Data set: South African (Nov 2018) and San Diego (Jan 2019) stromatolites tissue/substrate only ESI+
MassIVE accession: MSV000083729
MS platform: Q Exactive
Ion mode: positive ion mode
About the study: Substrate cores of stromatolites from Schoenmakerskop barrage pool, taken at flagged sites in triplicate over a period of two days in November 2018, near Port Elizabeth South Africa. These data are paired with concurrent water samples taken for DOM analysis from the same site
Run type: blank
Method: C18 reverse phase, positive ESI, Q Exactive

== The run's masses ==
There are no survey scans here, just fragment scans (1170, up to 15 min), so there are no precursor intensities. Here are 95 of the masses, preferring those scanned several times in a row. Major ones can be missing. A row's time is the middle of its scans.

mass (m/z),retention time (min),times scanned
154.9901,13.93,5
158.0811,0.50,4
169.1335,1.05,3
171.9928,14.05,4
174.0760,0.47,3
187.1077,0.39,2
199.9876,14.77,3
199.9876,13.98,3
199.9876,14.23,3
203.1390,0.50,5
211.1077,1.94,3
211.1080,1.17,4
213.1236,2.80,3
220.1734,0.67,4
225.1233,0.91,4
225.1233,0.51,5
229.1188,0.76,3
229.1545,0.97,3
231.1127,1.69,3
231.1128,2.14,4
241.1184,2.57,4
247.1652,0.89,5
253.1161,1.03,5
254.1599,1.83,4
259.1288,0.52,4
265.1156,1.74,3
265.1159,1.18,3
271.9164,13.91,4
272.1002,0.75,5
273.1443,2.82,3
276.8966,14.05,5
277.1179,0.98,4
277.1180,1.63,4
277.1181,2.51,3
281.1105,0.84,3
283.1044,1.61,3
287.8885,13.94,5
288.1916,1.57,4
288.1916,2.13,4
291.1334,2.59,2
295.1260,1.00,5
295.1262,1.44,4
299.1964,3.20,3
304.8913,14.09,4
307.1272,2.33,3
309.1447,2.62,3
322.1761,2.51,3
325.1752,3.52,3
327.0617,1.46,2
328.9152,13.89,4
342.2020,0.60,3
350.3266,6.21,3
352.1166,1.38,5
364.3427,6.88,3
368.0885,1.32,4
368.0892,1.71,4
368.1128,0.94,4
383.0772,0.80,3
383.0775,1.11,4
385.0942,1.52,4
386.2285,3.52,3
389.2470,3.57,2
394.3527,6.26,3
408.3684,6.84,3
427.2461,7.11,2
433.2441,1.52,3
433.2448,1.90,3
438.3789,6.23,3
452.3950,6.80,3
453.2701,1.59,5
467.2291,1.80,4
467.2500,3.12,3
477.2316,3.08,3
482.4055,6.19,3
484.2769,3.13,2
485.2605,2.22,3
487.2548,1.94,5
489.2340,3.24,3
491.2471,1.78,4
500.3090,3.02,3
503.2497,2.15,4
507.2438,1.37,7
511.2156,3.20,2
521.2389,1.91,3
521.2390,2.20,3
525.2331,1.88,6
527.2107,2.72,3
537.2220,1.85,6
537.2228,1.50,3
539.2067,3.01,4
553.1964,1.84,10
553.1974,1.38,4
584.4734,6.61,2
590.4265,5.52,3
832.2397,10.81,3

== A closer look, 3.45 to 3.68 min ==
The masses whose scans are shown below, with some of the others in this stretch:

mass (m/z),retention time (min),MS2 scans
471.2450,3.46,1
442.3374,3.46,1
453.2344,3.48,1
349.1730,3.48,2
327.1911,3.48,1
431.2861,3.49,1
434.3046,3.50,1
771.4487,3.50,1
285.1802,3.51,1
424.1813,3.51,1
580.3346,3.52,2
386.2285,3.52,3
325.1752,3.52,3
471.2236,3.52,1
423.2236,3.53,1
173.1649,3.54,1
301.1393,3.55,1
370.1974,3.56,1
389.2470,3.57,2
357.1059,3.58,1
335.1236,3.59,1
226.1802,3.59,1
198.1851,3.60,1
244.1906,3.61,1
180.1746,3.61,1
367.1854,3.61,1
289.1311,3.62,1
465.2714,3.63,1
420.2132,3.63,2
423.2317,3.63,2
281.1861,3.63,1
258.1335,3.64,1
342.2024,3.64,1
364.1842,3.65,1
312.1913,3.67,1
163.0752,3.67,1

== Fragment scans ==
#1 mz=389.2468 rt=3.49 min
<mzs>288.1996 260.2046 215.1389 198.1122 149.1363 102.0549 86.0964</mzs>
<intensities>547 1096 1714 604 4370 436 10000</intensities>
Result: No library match. Formula: undetermined. Neutral losses: C5H7NO3 to 260.2046. By mass alone: 86.0964 C5H12N+. Often a marker: 86.0964 (leucine or isoleucine immonium); isomers are possible.

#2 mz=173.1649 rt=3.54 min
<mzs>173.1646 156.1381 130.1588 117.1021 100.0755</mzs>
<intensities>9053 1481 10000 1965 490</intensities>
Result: Likely formula C9H20N2O ([M+H]+, ion C9H21N2O+).
Ranked candidates for C9H20N2O [M+H]+: 1,1-dibutylurea, CCCCN(CCCC)C(N)=O (0.46); something else (0.54)
Annotated peaks: 100.0755 C5H10NO+ (loss of C4H11N); 117.1021 C5H13N2O+ (loss of C4H8); 130.1588 C8H20N+ (loss of HNCO); 156.1381 C9H18NO+ (loss of NH3); 173.1646 C9H21N2O+ precursor

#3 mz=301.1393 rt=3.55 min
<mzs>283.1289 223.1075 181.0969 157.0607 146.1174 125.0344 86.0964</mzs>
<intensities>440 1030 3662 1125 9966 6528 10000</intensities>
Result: Likely formula C13H20N2O6 ([M+H]+, ion C13H21N2O6+). Class: Carboxylic acids and derivatives.
Annotated peaks: 86.0964 C5H12N+; 125.0344 C5H5N2O2+; 146.1174 C7H16NO2+; 157.0607 C6H9N2O3+; 181.0969 C9H13N2O2+; 223.1075 C11H15N2O3+ (loss of C2H6O3); 283.1289 C13H19N2O5+ (loss of H2O)

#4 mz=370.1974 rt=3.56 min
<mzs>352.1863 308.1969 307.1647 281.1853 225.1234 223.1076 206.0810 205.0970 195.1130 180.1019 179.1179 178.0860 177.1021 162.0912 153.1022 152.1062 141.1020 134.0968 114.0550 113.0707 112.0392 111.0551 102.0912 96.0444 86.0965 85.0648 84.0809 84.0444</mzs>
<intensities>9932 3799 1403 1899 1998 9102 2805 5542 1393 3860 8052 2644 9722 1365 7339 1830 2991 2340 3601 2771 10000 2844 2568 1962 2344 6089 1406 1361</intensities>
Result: The ion is C17H28N3O6+.
Annotated peaks: 84.0444 C4H6NO+; 84.0809 C5H10N+; 85.0648 C5H9O+; 86.0965 C5H12N+; 96.0444 C5H6NO+; 102.0912 C5H12NO+; 111.0551 C5H7N2O+; 112.0392 C5H6NO2+; 113.0707 C5H9N2O+; 114.0550 C5H8NO2+; 134.0968 C9H12N+; 141.1020 C7H13N2O+; 152.1062 C9H14NO+; 153.1022 C8H13N2O+; 162.0912 C10H12NO+; 177.1021 C10H13N2O+; 178.0860 C10H12NO2+; 179.1179 C10H15N2O+; 180.1019 C10H14NO2+; 195.1130 C10H15N2O2+; 205.0970 C11H13N2O2+; 206.0810 C11H12NO3+; 223.1076 C11H15N2O3+; 225.1234 C11H17N2O3+; 281.1853 C15H25N2O3+ (loss of C2H3NO3); 307.1647 C16H23N2O4+ (loss of CH5NO2); 308.1969 C16H26N3O3+ (loss of CH2O3); 352.1863 C17H26N3O5+ (loss of H2O)

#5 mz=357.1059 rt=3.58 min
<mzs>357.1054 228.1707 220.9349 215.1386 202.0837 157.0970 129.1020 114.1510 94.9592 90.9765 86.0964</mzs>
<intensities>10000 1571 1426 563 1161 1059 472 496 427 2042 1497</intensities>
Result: Ion formula probably C16H18N2NaO6+. This ion alone may not settle the call.

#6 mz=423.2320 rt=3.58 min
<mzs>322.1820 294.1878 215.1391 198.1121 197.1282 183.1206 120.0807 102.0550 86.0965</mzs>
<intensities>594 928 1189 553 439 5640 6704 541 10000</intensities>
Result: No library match. Candidate ion formulas, none certain: C22H35N2O4S+ 0.10. By mass alone: 120.0807 C8H10N+, 102.0550 C4H8NO2+, 86.0965 C5H12N+. Often a marker: 120.0807 (phenylalanine immonium), 86.0965 (leucine or isoleucine immonium); isomers are possible.

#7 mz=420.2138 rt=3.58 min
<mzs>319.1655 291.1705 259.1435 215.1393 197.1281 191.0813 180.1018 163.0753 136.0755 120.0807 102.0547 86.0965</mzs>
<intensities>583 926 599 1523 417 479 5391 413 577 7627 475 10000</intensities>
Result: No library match. Candidate ion formulas, none certain: C21H30N3O6+ 0.14. By mass alone: 136.0755 C8H10NO+, 120.0807 C8H10N+, 86.0965 C5H12N+. Often a marker: 120.0807 (phenylalanine immonium), 86.0965 (leucine or isoleucine immonium); isomers are possible.

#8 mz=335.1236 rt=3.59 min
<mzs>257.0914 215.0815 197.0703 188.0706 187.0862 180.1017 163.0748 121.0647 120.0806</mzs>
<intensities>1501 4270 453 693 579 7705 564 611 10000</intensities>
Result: Likely formula C16H18N2O6 ([M+H]+, ion C16H19N2O6+).
Annotated peaks: 120.0806 C8H10N+; 121.0647 C8H9O+; 163.0748 C10H11O2+; 180.1017 C10H14NO2+; 187.0862 C11H11N2O+; 188.0706 C11H10NO2+; 197.0703 C12H9N2O+; 215.0815 C12H11N2O2+; 257.0914 C14H13N2O3+ (loss of C2H6O3)

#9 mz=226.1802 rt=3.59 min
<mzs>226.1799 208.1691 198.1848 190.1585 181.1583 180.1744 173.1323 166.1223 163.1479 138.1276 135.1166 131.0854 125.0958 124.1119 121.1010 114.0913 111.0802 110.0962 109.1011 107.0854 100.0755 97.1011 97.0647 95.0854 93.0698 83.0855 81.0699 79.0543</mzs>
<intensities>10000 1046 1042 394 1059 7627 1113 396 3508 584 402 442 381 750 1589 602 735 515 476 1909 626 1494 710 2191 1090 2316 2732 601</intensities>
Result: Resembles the [M+H-H2O]+ spectrum of Brassylic acid (O=C(O)CCCCCCCCCCCC(=O)O, m/z 227.1642); the precursor differs by +HN -O. That gives C13H24NO2+. Suggests O replaced by NH (such as acid to amide). The formula is firmer than the structure.
Annotated peaks: 79.0543 C6H7+; 81.0699 C6H9+; 83.0855 C6H11+; 93.0698 C7H9+; 95.0854 C7H11+; 97.0647 C6H9O+; 97.1011 C7H13+; 100.0755 C5H10NO+; 107.0854 C8H11+; 109.1011 C8H13+; 110.0962 C7H12N+; 111.0802 C7H11O+; 114.0913 C6H12NO+; 121.1010 C9H13+; 124.1119 C8H14N+; 125.0958 C8H13O+; 131.0854 C10H11+; 135.1166 C10H15+ (loss of C3H9NO2); 138.1276 C9H16N+ (loss of C4H8O2); 163.1479 C12H19+ (loss of CH5NO2); 173.1323 C13H17+ (loss of 2 H2O + NH3); 180.1744 C12H22N+ (loss of CH2O2); 181.1583 C12H21O+ (loss of CH3NO); 190.1585 C13H20N+ (loss of 2 H2O); 208.1691 C13H22NO+ (loss of H2O); 226.1799 C13H24NO2+ precursor

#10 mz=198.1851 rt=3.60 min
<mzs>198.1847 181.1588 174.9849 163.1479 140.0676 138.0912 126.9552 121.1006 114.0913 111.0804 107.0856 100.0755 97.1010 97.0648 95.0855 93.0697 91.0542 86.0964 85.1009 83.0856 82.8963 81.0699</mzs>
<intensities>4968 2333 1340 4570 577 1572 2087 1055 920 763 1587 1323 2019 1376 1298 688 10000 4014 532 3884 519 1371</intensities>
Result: The ion is C12H24NO+.
Annotated peaks: 81.0699 C6H9+; 83.0856 C6H11+; 85.1009 C6H13+; 86.0964 C5H12N+; 91.0542 C7H7+; 93.0697 C7H9+; 95.0855 C7H11+; 97.0648 C6H9O+; 97.1010 C7H13+; 100.0755 C5H10NO+ (loss of C7H14); 107.0856 C8H11+; 111.0804 C7H11O+ (loss of C5H13N); 114.0913 C6H12NO+ (loss of C6H12); 121.1006 C9H13+; 163.1479 C12H19+ (loss of H2O + NH3); 181.1588 C12H21O+ (loss of NH3); 198.1847 C12H24NO+ precursor

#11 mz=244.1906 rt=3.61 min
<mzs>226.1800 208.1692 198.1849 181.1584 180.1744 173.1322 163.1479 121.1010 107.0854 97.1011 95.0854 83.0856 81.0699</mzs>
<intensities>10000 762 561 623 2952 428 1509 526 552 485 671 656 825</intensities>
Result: Likely formula C13H25NO3 ([M+H]+, ion C13H26NO3+). Class: Fatty Acyls.
Ranked candidates for C13H25NO3 [M+H]+: 13-amino-13-oxotridecanoic acid, NC(=O)CCCCCCCCCCCC(=O)O (in silico) (0.21); something else (0.79)
Annotated peaks: 81.0699 C6H9+; 83.0856 C6H11+; 95.0854 C7H11+; 97.1011 C7H13+; 107.0854 C8H11+; 121.1010 C9H13+; 163.1479 C12H19+; 173.1322 C13H17+; 180.1744 C12H22N+ (loss of CH2O2 + H2O); 181.1584 C12H21O+ (loss of CH5NO2); 198.1849 C12H24NO+ (loss of CH2O2); 208.1692 C13H22NO+ (loss of 2 H2O); 226.1800 C13H24NO2+ (loss of H2O)

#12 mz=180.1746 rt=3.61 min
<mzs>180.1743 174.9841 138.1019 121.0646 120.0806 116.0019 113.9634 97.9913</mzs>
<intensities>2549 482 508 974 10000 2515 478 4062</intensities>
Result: Ion formula probably C12H22N+. Possibly formed in the source. Some main peaks are unassigned, so the spectrum may be mixed.

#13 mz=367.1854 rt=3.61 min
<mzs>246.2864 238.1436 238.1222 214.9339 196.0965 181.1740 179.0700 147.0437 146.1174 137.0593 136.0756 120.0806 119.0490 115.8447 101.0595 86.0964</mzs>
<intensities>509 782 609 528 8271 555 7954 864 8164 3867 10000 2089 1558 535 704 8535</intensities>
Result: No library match. Candidate ion formulas, none certain: C18H27N2O6+ 0.23. By mass alone: 146.1174 C7H16NO2+, 136.0756 C8H10NO+, 120.0806 C8H10N+, 101.0595 C5H9O2+, 86.0964 C5H12N+. Often a marker: 136.0756 (tyrosine immonium), 120.0806 (phenylalanine immonium), 86.0964 (leucine or isoleucine immonium); isomers are possible.

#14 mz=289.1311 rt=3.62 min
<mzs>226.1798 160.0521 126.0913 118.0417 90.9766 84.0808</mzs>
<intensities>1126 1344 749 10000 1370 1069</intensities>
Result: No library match. Candidate ion formulas, none certain: C12H22N2O4P+ 0.13. By mass alone: 126.0913 C7H12NO+, 84.0808 C5H10N+.

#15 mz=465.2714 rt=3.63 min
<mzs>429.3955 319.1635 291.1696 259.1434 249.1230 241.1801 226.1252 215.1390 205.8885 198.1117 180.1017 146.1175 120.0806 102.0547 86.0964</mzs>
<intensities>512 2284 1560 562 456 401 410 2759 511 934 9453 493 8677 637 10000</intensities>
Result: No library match. Formula: undetermined. By mass alone: 120.0806 C8H10N+, 102.0547 C4H8NO2+, 86.0964 C5H12N+. Often a marker: 120.0806 (phenylalanine immonium), 86.0964 (leucine or isoleucine immonium); isomers are possible.

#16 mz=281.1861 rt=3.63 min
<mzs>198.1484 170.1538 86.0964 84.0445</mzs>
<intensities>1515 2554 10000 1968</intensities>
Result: Likely formula C15H24N2O3 ([M+H]+, ion C15H25N2O3+).
Annotated peaks: 84.0445 C4H6NO+; 86.0964 C5H12N+; 170.1538 C10H20NO+; 198.1484 C11H20NO2+ (loss of C4H5NO)

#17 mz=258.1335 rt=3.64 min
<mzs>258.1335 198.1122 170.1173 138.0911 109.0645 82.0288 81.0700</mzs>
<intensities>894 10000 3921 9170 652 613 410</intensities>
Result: The ion is C12H20NO5+.
Annotated peaks: 81.0700 C6H9+; 82.0288 C4H4NO+; 109.0645 C7H9O+; 138.0911 C8H12NO+; 170.1173 C9H16NO2+ (loss of C3H4O3); 198.1122 C10H16NO3+ (loss of C2H4O2); 258.1335 C12H20NO5+ precursor

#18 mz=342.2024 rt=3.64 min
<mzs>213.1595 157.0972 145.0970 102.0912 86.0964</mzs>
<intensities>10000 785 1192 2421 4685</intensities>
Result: Ion formula probably C16H28N3O5+.
Ranked candidates for C16H27N3O5 [M+H]+: CC(C)CC1NC(=O)C(CCC(=O)O)NC(=O)C(C(C)C)NC1=O (in silico) (0.12); something else (0.88)
Annotated peaks: 86.0964 C5H12N+; 102.0912 C5H12NO+; 145.0970 C6H13N2O2+; 157.0972 C7H13N2O2+; 213.1595 C11H21N2O2+

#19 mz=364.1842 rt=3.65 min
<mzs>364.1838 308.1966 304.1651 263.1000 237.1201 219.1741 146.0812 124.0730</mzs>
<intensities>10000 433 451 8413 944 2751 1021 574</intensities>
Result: Ion formula probably C16H27N3NaO5+. This ion alone may not settle the call.
Annotated peaks: 124.0730 C5H11NNaO+; 146.0812 C6H12NO3+; 219.1741 C15H23O+; 237.1201 C10H18N2NaO3+; 263.1000 C11H16N2NaO4+; 304.1651 C16H22N3O3+; 364.1838 C16H27N3NaO5+ precursor

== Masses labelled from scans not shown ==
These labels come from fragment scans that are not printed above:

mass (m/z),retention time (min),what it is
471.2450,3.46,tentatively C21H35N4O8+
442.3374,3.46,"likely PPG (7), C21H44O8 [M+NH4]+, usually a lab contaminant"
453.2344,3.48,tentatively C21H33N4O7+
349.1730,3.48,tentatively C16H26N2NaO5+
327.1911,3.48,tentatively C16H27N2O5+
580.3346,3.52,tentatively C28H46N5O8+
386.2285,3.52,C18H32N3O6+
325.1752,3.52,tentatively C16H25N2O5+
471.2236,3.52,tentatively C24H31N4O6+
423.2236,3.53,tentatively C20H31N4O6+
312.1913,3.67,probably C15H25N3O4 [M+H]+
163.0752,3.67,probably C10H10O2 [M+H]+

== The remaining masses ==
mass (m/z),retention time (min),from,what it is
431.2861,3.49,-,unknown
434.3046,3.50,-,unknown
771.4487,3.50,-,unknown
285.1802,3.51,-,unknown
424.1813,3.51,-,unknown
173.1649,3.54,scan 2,probably C9H20N2O [M+H]+
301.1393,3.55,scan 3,probably C13H20N2O6 [M+H]+
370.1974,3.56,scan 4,C17H28N3O6+
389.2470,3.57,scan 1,unknown
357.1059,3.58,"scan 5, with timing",probably [M+Na]+ of the molecule that gives 335.1236 (C16H18N2O6)
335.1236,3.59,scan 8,probably C16H18N2O6 [M+H]+
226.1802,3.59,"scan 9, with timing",probably [M+H-H2O]+ of the molecule that gives 244.1906 (C13H25NO3)
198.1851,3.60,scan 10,C12H24NO+
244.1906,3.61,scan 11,probably C13H25NO3 [M+H]+
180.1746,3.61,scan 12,tentatively C12H22N+ (the spectrum may be mixed)
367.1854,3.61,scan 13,unknown
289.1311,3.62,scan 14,unknown
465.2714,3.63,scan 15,unknown
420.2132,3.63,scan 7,unknown
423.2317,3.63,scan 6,unknown
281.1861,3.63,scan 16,probably C15H24N2O3 [M+H]+
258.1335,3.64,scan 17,C12H20NO5+
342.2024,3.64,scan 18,tentatively C16H28N3O5+
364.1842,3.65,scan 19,tentatively C16H27N3NaO5+

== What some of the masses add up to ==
- At 3.59 min, 2 masses probably come from one molecule, C16H18N2O6: 335.1236 [M+H]+ and 357.1059 [M+Na]+.
- At 3.61 min, 2 masses probably come from one molecule, C13H25NO3: 244.1906 [M+H]+ and 226.1802 [M+H-H2O]+.